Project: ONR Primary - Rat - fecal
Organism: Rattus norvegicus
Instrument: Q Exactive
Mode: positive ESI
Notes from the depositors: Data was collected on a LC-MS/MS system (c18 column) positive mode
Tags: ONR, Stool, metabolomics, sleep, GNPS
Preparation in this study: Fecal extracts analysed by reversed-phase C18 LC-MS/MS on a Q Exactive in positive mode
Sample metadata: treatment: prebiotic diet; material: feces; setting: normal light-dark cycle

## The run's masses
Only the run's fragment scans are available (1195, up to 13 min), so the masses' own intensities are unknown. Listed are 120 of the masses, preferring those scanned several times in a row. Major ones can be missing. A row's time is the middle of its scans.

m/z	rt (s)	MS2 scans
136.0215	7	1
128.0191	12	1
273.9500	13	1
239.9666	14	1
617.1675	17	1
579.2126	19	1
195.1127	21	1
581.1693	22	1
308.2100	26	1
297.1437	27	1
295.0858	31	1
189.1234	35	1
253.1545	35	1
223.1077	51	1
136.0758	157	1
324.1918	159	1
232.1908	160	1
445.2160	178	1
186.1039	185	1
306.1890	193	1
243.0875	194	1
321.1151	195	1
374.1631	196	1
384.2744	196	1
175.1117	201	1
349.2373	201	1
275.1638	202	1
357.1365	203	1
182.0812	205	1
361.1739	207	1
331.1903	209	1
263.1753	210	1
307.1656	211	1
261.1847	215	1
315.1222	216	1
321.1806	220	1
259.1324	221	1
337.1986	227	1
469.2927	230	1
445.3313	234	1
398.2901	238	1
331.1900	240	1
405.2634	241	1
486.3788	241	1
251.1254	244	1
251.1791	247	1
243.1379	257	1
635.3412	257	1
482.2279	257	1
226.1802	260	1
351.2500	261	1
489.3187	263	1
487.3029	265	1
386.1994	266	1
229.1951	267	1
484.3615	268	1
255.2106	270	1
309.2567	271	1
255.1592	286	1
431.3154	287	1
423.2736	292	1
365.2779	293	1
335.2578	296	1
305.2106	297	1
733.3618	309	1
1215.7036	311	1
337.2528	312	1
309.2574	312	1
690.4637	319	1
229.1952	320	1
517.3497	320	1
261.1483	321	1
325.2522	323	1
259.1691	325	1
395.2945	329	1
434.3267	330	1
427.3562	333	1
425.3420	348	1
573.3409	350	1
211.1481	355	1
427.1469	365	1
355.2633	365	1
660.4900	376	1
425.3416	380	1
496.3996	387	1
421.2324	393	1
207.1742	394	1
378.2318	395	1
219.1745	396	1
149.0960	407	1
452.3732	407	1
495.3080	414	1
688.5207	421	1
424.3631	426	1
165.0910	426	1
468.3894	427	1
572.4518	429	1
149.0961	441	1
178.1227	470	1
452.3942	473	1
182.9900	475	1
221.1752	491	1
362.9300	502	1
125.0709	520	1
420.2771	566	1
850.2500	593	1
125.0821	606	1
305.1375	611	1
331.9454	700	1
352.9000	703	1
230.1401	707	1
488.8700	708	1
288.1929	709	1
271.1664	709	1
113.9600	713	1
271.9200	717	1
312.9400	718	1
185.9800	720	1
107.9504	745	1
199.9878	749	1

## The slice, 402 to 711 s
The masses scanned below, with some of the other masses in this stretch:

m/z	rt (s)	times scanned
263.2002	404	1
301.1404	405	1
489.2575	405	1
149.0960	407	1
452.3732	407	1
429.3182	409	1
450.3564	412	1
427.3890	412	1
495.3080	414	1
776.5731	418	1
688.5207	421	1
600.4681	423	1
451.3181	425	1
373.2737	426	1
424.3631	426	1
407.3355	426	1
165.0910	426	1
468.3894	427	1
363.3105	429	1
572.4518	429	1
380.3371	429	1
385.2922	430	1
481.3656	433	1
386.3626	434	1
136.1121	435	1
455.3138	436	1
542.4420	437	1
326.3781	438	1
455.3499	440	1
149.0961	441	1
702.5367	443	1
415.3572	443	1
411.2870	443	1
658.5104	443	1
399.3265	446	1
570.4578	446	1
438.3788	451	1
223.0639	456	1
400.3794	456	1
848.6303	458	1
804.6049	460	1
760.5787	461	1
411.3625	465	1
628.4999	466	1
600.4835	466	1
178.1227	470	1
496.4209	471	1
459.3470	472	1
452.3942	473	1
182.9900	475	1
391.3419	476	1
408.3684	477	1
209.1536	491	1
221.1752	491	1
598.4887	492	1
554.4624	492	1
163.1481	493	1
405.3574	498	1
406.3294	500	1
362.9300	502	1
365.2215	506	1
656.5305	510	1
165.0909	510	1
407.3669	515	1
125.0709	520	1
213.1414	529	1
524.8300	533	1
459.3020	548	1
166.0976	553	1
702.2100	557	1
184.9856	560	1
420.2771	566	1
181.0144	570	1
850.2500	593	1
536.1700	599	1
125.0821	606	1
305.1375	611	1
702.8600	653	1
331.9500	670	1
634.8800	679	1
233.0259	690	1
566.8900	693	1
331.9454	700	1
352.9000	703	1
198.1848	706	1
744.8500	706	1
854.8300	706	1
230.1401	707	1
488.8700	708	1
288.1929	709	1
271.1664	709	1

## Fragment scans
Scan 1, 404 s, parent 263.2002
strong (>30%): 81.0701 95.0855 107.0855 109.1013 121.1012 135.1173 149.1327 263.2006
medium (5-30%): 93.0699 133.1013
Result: Ion formula C17H27O2+; adduct and structure open.
Peaks:
  81.0701 C6H9+
  93.0699 C7H9+
  95.0855 C7H11+
  107.0855 C8H11+
  109.1013 C8H13+
  121.1012 C9H13+
  133.1013 C10H13+
  135.1173 C10H15+
  149.1327 C11H17+
  263.2006 precursor

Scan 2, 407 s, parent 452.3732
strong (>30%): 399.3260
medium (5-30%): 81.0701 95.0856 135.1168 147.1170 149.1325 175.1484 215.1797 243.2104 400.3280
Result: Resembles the [M+NH4]+ spectrum of ChenoDeoxyCholic acid (CC(CCC(=O)O)C1CCC2C3C(O)CC4CC(O)CCC4(C)C3CCC12C, m/z 410.3265); the precursor differs by +C3H6. 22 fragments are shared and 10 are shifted. That gives C27H46O4 ([M+NH4]+). The link is tentative.
Peaks:
  81.0701 C6H9+
  95.0856 C7H11+
  135.1168 C10H15+
  147.1170 C11H15+
  149.1325 C11H17+
  175.1484 C13H19+
  215.1797 C16H23+
  243.2104 C18H27+
  399.3260 C27H43O2+ (loss of 2 H2O + NH3)

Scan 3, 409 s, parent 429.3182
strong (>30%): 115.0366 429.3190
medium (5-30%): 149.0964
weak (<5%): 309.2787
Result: Likely formula C22H46O6 ([M+Na]+, ion C22H46NaO6+).
Peaks:
  115.0366 C3H8NaO3+
  149.0964 C10H13O+
  309.2787 C20H37O2+
  429.3190 precursor

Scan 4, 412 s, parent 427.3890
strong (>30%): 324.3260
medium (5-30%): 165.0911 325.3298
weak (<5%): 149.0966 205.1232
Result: Ion formula C25H51N2O3+; adduct and structure open.
Peaks:
  149.0966 C10H13O+
  165.0911 C10H13O2+
  205.1232 C13H17O2+
  324.3260 C21H42NO+
Ranked candidates for C25H50N2O3 [M+H]+:
  12% carboxymethyl-dimethyl-[3-(octadecanoylamino)propyl]azanium, CCCCCCCCCCCCCCCCCC(=O)NCCC[N+](C)(C)CC(=O)[O-]
  88% not listed

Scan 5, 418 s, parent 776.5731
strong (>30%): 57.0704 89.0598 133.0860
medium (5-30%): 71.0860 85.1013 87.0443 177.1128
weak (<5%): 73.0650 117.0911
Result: Likely formula C38H78O14 ([M+NH4]+, ion C38H82NO14+). Likely class: Organooxygen compounds.
Peaks:
  57.0704 C4H9+
  71.0860 C5H11+
  73.0650 C4H9O+
  85.1013 C6H13+
  87.0443 C4H7O2+
  89.0598 C4H9O2+
  117.0911 C6H13O2+
  133.0860 C6H13O3+
  177.1128 C8H17O4+
Ranked candidates for C38H78O14 [M+NH4]+:
  47% CCCCCCCCCCCCOCCOCCOCCOCCOCCOCCOCCOCCOCCOCCOCCOCCOCCO
  53% not listed

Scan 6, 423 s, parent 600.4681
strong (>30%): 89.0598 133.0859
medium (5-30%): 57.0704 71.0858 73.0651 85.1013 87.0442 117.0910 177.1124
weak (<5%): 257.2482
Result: [M+NH4]+, C30H62O10, C(CCC)CCCCCCCCOCCOCCOCCOCCOCCOCCOCCOCCOCCO, Polidocanol [level 2] The spectrum does not place double bonds or branches.
Peaks:
  57.0704 C4H9+
  71.0858 C5H11+
  73.0651 C4H9O+
  85.1013 C6H13+
  89.0598 C4H9O2+
  117.0910 C6H13O2+
  133.0859 C6H13O3+
  177.1124 C8H17O4+
  257.2482 C16H33O2+

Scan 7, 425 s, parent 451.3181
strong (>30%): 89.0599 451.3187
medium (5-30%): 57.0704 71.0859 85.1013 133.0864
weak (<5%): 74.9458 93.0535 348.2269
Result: Tentative composition C25H48KO4+. Another ion of the same compound would help confirm this.
Peaks:
  57.0704 C4H9+
  71.0859 C5H11+
  85.1013 C6H13+
  451.3187 precursor

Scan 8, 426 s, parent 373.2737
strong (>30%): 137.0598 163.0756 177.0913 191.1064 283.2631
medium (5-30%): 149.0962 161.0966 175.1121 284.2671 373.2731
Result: Ion formula C24H37O3+; adduct and structure open.
Peaks:
  137.0598 C8H9O2+
  149.0962 C10H13O+
  161.0966 C11H13O+
  163.0756 C10H11O2+
  175.1121 C12H15O+
  177.0913 C11H13O2+
  191.1064 C12H15O2+
  373.2731 precursor

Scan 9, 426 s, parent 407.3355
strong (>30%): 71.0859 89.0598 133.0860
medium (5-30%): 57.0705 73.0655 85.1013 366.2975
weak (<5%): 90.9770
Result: Formula C22H46O6, ion [M+H]+. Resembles Laureth-5 (CCCCCCCCCCCCOCCOCCOCCOCCOCCO) but not peak for peak; possibly an isomer. Chain, branch and double-bond positions are not determined.
Peaks:
  57.0705 C4H9+
  71.0859 C5H11+
  73.0655 C4H9O+
  85.1013 C6H13+

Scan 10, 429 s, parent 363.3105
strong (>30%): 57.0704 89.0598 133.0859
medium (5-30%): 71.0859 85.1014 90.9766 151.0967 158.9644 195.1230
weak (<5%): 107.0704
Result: Level 3: C20H42O5 | [M+H]+ | 3,6,9,12-Tetraoxatetracosan-1-ol or isomer | CCCCCCCCCCCCOCCOCCOCCOCCO Branching and double-bond position are not determined by this spectrum.
Peaks:
  57.0704 C4H9+
  71.0859 C5H11+
  85.1014 C6H13+
  107.0704 C4H11O3+
  151.0967 C6H15O4+
  195.1230 C8H19O5+

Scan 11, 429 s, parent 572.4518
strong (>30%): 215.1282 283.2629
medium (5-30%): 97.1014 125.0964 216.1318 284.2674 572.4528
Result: Tentative composition C32H62NO7+.
Peaks:
  97.1014 C7H13+
  125.0964 C8H13O+
  215.1282 C11H19O4+
  283.2629 C18H35O2+
  572.4528 precursor
Ranked candidates for C32H62NO7 [M]+:
  14% CCCCCCCCCCCCCCCC(=O)OCC[N+](C)(CCO)CCOC(=O)CCCCCCCC(=O)O (in silico)
  86% not listed

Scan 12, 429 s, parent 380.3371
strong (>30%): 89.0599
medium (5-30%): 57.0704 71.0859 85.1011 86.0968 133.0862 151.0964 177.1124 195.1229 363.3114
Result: Comes out with scan 10, and together they fit one molecule, C20H42O5, as [M+H]+ there and [M+NH4]+ here. [M+NH4]+ of C20H42O5; probably 3,6,9,12-Tetraoxatetracosan-1-ol, CCCCCCCCCCCCOCCOCCOCCOCCO or a near isomer.
Peaks:
  57.0704 C4H9+
  71.0859 C5H11+
  85.1011 C6H13+
  151.0964 C6H15O4+
  195.1229 C8H19O5+
  363.3114 C20H43O5+ (loss of NH3)

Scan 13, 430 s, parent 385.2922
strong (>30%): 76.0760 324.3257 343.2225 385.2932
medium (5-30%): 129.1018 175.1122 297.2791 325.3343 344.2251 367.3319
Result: Appears at about the same time as scan 12, and the two masses fit one molecule, C20H42O5, as [M+NH4]+ there and [M+Na]+ here. From this scan alone: Small ions: 76.0760 C3H10NO+. Formula: undetermined. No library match.

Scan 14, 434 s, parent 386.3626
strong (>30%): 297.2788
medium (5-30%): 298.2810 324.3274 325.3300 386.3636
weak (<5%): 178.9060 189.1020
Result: Ion formula C23H48NO3+; adduct and structure open. Likely class: Fatty Acyls.
Peaks:
  297.2788 C19H37O2+ (loss of C4H11NO)
  324.3274 C21H42NO+ (loss of C2H6O2)
  386.3636 precursor

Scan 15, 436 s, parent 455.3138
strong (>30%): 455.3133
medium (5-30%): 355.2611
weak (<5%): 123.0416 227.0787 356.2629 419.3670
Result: Likely formula C27H44O4 ([M+Na]+, ion C27H44NaO4+).
Peaks:
  123.0416 C5H8NaO2+
  355.2611 C22H36NaO2+
  455.3133 precursor

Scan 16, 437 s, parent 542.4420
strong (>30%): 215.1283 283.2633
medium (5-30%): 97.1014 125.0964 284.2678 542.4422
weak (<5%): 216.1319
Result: Tentative composition C31H60NO6+.
Peaks:
  97.1014 C7H13+
  125.0964 C8H13O+
  215.1283 C11H19O4+
  283.2633 C18H35O2+
  542.4422 precursor

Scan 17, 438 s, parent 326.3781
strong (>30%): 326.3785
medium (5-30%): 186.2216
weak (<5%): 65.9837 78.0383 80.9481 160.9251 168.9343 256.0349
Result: Tentatively Didecyl-dimethylammonium, CCCCCCCCCC[N+](C)(C)CCCCCCCCCC or a related isomer (C22H48N, [M]+).

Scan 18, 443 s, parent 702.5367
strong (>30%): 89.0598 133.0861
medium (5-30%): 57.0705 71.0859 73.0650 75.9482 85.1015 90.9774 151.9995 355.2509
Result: Likely formula C35H72O12 ([M+NH4]+, ion C35H76NO12+).
Peaks:
  57.0705 C4H9+
  71.0859 C5H11+
  73.0650 C4H9O+
  85.1015 C6H13+
  89.0598 C4H9O2+
  133.0861 C6H13O3+

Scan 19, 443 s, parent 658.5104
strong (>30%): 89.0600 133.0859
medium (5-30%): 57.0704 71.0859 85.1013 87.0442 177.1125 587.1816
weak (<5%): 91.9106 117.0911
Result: Tentatively C13-Alcohol-10-ethoxylate, CCCCCCCCCCCCCOCCOCCOCCOCCOCCOCCOCCOCCOCCOCCO or a related isomer (C33H68O11, [M+NH4]+).
Peaks:
  57.0704 C4H9+
  71.0859 C5H11+
  85.1013 C6H13+
  87.0442 C4H7O2+
  89.0600 C4H9O2+
  117.0911 C6H13O2+
  133.0859 C6H13O3+
  177.1125 C8H17O4+
Ranked candidates for C33H68O11 [M+NH4]+:
  27% C13-Alcohol-10-ethoxylate, CCCCCCCCCCCCCOCCOCCOCCOCCOCCOCCOCCOCCOCCOCCO
  4% CC(C)CCCCCCCCCCOCCOCCOCCOCCOCCOCCOCCOCCOCCOCCO
  69% not listed

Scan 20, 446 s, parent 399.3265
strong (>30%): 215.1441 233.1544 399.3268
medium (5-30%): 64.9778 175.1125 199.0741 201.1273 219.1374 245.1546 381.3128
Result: Tentative composition C27H43O2+.
Peaks:
  175.1125 C12H15O+
  201.1273 C14H17O+
  215.1441 C15H19O+
  219.1374 C14H19O2+
  233.1544 C15H21O2+
  245.1546 C16H21O2+
  399.3268 precursor

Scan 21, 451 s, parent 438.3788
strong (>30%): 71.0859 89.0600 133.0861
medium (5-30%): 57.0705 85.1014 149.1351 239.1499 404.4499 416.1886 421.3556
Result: Likely formula C23H48O6 ([M+NH4]+, ion C23H52NO6+).
Peaks:
  57.0705 C4H9+
  71.0859 C5H11+
  85.1014 C6H13+
  239.1499 C10H23O6+

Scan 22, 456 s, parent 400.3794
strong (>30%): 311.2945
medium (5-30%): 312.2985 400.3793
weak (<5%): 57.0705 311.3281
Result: Ion formula C24H50NO3+; adduct and structure open.
Peaks:
  57.0705 C4H9+
  311.2945 C20H39O2+ (loss of C4H11NO)
  400.3793 precursor
Ranked candidates for C24H50NO3 [M]+:
  42% 2-hydroxyethyl-dimethyl-(2-octadecanoyloxyethyl)azanium, CCCCCCCCCCCCCCCCCC(=O)OCC[N+](C)(C)CCO
  58% not listed

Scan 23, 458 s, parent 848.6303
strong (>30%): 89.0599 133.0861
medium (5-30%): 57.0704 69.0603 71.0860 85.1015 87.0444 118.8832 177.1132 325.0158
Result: Likely formula C42H86O15 ([M+NH4]+, ion C42H90NO15+). Likely class: Organooxygen compounds.
Peaks:
  57.0704 C4H9+
  71.0860 C5H11+
  85.1015 C6H13+
  87.0444 C4H7O2+
  89.0599 C4H9O2+
  133.0861 C6H13O3+
  177.1132 C8H17O4+

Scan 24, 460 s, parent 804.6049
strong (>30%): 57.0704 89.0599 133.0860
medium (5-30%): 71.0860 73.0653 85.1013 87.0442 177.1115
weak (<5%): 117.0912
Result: Tentatively CCCCCCCCCCCCCCOCCOCCOCCOCCOCCOCCOCCOCCOCCOCCOCCOCCOCCO or a related isomer (C40H82O14, [M+NH4]+).
Peaks:
  57.0704 C4H9+
  71.0860 C5H11+
  73.0653 C4H9O+
  85.1013 C6H13+
  87.0442 C4H7O2+
  89.0599 C4H9O2+
  117.0912 C6H13O2+
  133.0860 C6H13O3+
  177.1115 C8H17O4+

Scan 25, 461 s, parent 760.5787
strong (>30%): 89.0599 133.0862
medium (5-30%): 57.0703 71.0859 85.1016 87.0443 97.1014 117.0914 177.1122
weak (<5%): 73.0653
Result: Tentatively CCCCCCCCCCCCCCOCCOCCOCCOCCOCCOCCOCCOCCOCCOCCOCCOCCO or a related isomer (C38H78O13, [M+NH4]+).
Peaks:
  57.0703 C4H9+
  71.0859 C5H11+
  73.0653 C4H9O+
  85.1016 C6H13+
  87.0443 C4H7O2+
  89.0599 C4H9O2+
  97.1014 C7H13+
  117.0914 C6H13O2+
  133.0862 C6H13O3+
  177.1122 C8H17O4+

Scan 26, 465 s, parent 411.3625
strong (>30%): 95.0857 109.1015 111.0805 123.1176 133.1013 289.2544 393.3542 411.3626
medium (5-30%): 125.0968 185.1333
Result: Ion formula C29H47O+; adduct and structure open.
Peaks:
  95.0857 C7H11+
  109.1015 C8H13+
  111.0805 C7H11O+
  123.1176 C9H15+
  125.0968 C8H13O+
  133.1013 C10H13+
  185.1333 C14H17+
  411.3626 precursor

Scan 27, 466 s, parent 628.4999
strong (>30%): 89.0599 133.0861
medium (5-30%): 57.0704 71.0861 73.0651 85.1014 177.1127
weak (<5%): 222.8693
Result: Likely formula C32H66O10 ([M+NH4]+, ion C32H70NO10+).
Peaks:
  57.0704 C4H9+
  71.0861 C5H11+
  73.0651 C4H9O+
  85.1014 C6H13+
  89.0599 C4H9O2+
  133.0861 C6H13O3+
  177.1127 C8H17O4+
Ranked candidates for C32H66O10 [M+NH4]+:
  50% CCCCCCCCCCCCCCOCCOCCOCCOCCOCCOCCOCCOCCOCCO
  50% not listed

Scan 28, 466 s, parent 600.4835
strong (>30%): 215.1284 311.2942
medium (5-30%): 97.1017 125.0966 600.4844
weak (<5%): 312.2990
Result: Formula only (level 4): ion C34H66NO7+; adduct uncertain.
Peaks:
  97.1017 C7H13+
  125.0966 C8H13O+
  215.1284 C11H19O4+
  311.2942 C20H39O2+
  600.4844 precursor

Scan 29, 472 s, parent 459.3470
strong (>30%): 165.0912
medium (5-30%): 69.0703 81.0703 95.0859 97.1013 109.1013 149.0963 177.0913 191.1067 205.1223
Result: Ion formula C29H47O4+; adduct and structure open. Likely class: Prenol lipids.
Peaks:
  69.0703 C5H9+
  81.0703 C6H9+
  95.0859 C7H11+
  97.1013 C7H13+
  109.1013 C8H13+
  149.0963 C10H13O+
  165.0912 C10H13O2+
  177.0913 C11H13O2+
  191.1067 C12H15O2+
  205.1223 C13H17O2+

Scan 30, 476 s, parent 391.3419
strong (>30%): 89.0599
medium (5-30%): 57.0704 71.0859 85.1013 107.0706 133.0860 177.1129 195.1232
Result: Ion formula C22H47O5+; adduct and structure open.
Peaks:
  57.0704 C4H9+
  71.0859 C5H11+
  85.1013 C6H13+
  107.0706 C4H11O3+
  195.1232 C8H19O5+

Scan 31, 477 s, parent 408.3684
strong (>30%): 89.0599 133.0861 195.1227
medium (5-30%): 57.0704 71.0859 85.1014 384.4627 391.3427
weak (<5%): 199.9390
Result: Tentatively 2-[2-[2-(2-tetradecoxyethoxy)ethoxy]ethoxy]ethanol, CCCCCCCCCCCCCCOCCOCCOCCOCCO or a related isomer (C22H46O5, [M+NH4]+).
Peaks:
  57.0704 C4H9+
  71.0859 C5H11+
  85.1014 C6H13+
  195.1227 C8H19O5+
  391.3427 C22H47O5+ (loss of NH3)

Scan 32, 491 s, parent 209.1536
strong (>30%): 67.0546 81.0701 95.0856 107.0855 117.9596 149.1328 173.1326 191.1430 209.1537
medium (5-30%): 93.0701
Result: Ion formula C13H21O2+; adduct and structure open.
Peaks:
  67.0546 C5H7+
  81.0701 C6H9+
  93.0701 C7H9+
  95.0856 C7H11+
  107.0855 C8H11+
  149.1328 C11H17+ (loss of C2H4O2)
  173.1326 C13H17+ (loss of 2 H2O)
  191.1430 C13H19O+ (loss of H2O)
  209.1537 precursor

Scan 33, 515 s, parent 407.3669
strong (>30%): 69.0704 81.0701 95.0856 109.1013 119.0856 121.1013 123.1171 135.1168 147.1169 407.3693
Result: Ion formula C30H47+; adduct and structure open.
Peaks:
  69.0704 C5H9+
  81.0701 C6H9+
  95.0856 C7H11+
  109.1013 C8H13+
  119.0856 C9H11+
  121.1013 C9H13+
  123.1171 C9H15+
  135.1168 C10H15+
  147.1169 C11H15+
  407.3693 precursor

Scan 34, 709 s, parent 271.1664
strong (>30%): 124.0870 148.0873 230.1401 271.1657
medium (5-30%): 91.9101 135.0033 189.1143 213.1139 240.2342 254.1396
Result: Tentative composition C14H19N6+.
Peaks:
  124.0870 C6H10N3+
  148.0873 C8H10N3+
  189.1143 C10H13N4+ (loss of C4H6N2)
  213.1139 C12H13N4+ (loss of C2H6N2)
  230.1401 C12H16N5+ (loss of C2H3N)
  254.1396 C14H16N5+ (loss of NH3)
  271.1657 precursor

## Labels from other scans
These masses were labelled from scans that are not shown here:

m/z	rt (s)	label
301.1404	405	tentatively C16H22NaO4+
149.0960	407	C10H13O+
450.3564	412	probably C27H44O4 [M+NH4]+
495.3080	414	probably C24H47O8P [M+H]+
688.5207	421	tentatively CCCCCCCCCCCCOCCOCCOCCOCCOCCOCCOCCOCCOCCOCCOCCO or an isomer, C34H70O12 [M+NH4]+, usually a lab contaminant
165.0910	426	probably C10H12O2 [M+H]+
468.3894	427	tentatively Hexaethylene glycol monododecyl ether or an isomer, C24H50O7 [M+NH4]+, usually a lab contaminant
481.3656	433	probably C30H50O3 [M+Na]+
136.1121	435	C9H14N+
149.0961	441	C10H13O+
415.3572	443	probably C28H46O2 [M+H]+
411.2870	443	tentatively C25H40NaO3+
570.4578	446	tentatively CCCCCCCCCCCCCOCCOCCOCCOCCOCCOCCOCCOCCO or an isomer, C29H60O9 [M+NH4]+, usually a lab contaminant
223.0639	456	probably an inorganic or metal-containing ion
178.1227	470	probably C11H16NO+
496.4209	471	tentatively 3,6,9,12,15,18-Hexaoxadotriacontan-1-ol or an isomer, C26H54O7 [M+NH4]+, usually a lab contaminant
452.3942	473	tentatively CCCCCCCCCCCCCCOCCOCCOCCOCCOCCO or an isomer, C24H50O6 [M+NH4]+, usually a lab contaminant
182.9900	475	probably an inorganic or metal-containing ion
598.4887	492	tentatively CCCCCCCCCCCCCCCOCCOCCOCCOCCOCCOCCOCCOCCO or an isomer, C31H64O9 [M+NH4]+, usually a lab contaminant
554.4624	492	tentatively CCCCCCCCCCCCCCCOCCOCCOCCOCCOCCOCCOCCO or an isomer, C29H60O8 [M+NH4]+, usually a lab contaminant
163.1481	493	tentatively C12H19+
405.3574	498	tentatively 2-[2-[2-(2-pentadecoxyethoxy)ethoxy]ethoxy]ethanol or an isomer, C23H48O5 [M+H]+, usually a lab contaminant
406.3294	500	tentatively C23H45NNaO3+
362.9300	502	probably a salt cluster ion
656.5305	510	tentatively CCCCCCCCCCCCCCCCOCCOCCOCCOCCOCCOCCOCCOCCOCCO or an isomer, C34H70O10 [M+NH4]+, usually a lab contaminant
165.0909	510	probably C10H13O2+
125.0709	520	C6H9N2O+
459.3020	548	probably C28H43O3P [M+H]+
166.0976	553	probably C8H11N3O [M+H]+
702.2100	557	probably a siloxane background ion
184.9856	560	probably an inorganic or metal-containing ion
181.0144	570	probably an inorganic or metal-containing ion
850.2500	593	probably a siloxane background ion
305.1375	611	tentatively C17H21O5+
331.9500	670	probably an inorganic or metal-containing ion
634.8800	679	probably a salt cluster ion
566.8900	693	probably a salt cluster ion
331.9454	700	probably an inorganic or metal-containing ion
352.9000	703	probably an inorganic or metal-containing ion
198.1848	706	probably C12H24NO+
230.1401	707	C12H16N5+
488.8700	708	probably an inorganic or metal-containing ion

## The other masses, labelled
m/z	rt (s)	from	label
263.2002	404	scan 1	C17H27O2+
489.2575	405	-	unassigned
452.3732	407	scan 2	probably C27H46O4 [M+NH4]+
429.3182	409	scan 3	probably C22H46O6 [M+Na]+
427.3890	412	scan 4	C25H51N2O3+
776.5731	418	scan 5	probably C38H78O14 [M+NH4]+
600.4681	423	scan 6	putatively Polidocanol or an isomer, C30H62O10 [M+NH4]+, usually a lab contaminant
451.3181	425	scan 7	tentatively C25H48KO4+
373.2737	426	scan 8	C24H37O3+
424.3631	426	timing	probably [M+NH4]+ of the molecule that gives 407.3355 (tentatively Laureth-5 or an isomer), usually a lab contaminant
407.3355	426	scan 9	tentatively Laureth-5 or an isomer, C22H46O6 [M+H]+, usually a lab contaminant
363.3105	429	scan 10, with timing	probably [M+H]+ of the molecule that gives 380.3371 (likely 3,6,9,12-Tetraoxatetracosan-1-ol or an isomer), usually a lab contaminant
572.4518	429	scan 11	tentatively C32H62NO7+
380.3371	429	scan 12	likely 3,6,9,12-Tetraoxatetracosan-1-ol or an isomer, C20H42O5 [M+NH4]+, usually a lab contaminant
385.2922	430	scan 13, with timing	probably [M+Na]+ of the molecule that gives 380.3371 (likely 3,6,9,12-Tetraoxatetracosan-1-ol or an isomer), usually a lab contaminant
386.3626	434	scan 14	C23H48NO3+
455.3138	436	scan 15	probably C27H44O4 [M+Na]+
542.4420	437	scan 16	tentatively C31H60NO6+
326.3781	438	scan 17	tentatively Didecyl-dimethylammonium or an isomer, C22H48N [M]+, usually a lab contaminant
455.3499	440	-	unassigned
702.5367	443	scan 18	probably C35H72O12 [M+NH4]+
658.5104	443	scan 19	tentatively C13-Alcohol-10-ethoxylate or an isomer, C33H68O11 [M+NH4]+, usually a lab contaminant
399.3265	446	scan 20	tentatively C27H43O2+
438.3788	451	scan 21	probably C23H48O6 [M+NH4]+
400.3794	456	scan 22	C24H50NO3+
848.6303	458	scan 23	probably C42H86O15 [M+NH4]+, in a PEG-type series, so probably a contaminant
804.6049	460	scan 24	tentatively CCCCCCCCCCCCCCOCCOCCOCCOCCOCCOCCOCCOCCOCCOCCOCCOCCOCCO or an isomer, C40H82O14 [M+NH4]+, usually a lab contaminant
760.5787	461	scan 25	tentatively CCCCCCCCCCCCCCOCCOCCOCCOCCOCCOCCOCCOCCOCCOCCOCCOCCO or an isomer, C38H78O13 [M+NH4]+, usually a lab contaminant
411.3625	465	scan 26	C29H47O+
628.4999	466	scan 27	probably C32H66O10 [M+NH4]+, in a PEG-type series, so probably a contaminant
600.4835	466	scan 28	C34H66NO7+
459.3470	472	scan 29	C29H47O4+
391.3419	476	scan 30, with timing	probably [M+H]+ of the molecule that gives 408.3684 (C22H46O5), usually a lab contaminant
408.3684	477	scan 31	tentatively 2-[2-[2-(2-tetradecoxyethoxy)ethoxy]ethoxy]ethanol or an isomer, C22H46O5 [M+NH4]+, usually a lab contaminant
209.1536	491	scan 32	C13H21O2+
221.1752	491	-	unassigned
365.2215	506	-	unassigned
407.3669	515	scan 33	C30H47+
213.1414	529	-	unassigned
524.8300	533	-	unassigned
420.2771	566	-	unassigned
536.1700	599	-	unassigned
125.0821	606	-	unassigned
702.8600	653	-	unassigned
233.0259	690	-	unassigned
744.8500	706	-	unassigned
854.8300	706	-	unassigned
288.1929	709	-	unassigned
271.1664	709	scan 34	tentatively C14H19N6+

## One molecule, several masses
- At 426 s, 2 masses probably come from one molecule, tentatively Laureth-5 or an isomer (C22H46O6), usually a lab contaminant: 407.3355 [M+H]+ and 424.3631 [M+NH4]+.
- At 429 s, 3 masses probably come from one molecule, likely 3,6,9,12-Tetraoxatetracosan-1-ol or an isomer (C20H42O5), usually a lab contaminant: 380.3371 [M+NH4]+, 363.3105 [M+H]+ and 385.2922 [M+Na]+.
- At 477 s, 2 masses probably come from one molecule, tentatively 2-[2-[2-(2-tetradecoxyethoxy)ethoxy]ethoxy]ethanol or an isomer (C22H46O5), usually a lab contaminant: 408.3684 [M+NH4]+ and 391.3419 [M+H]+.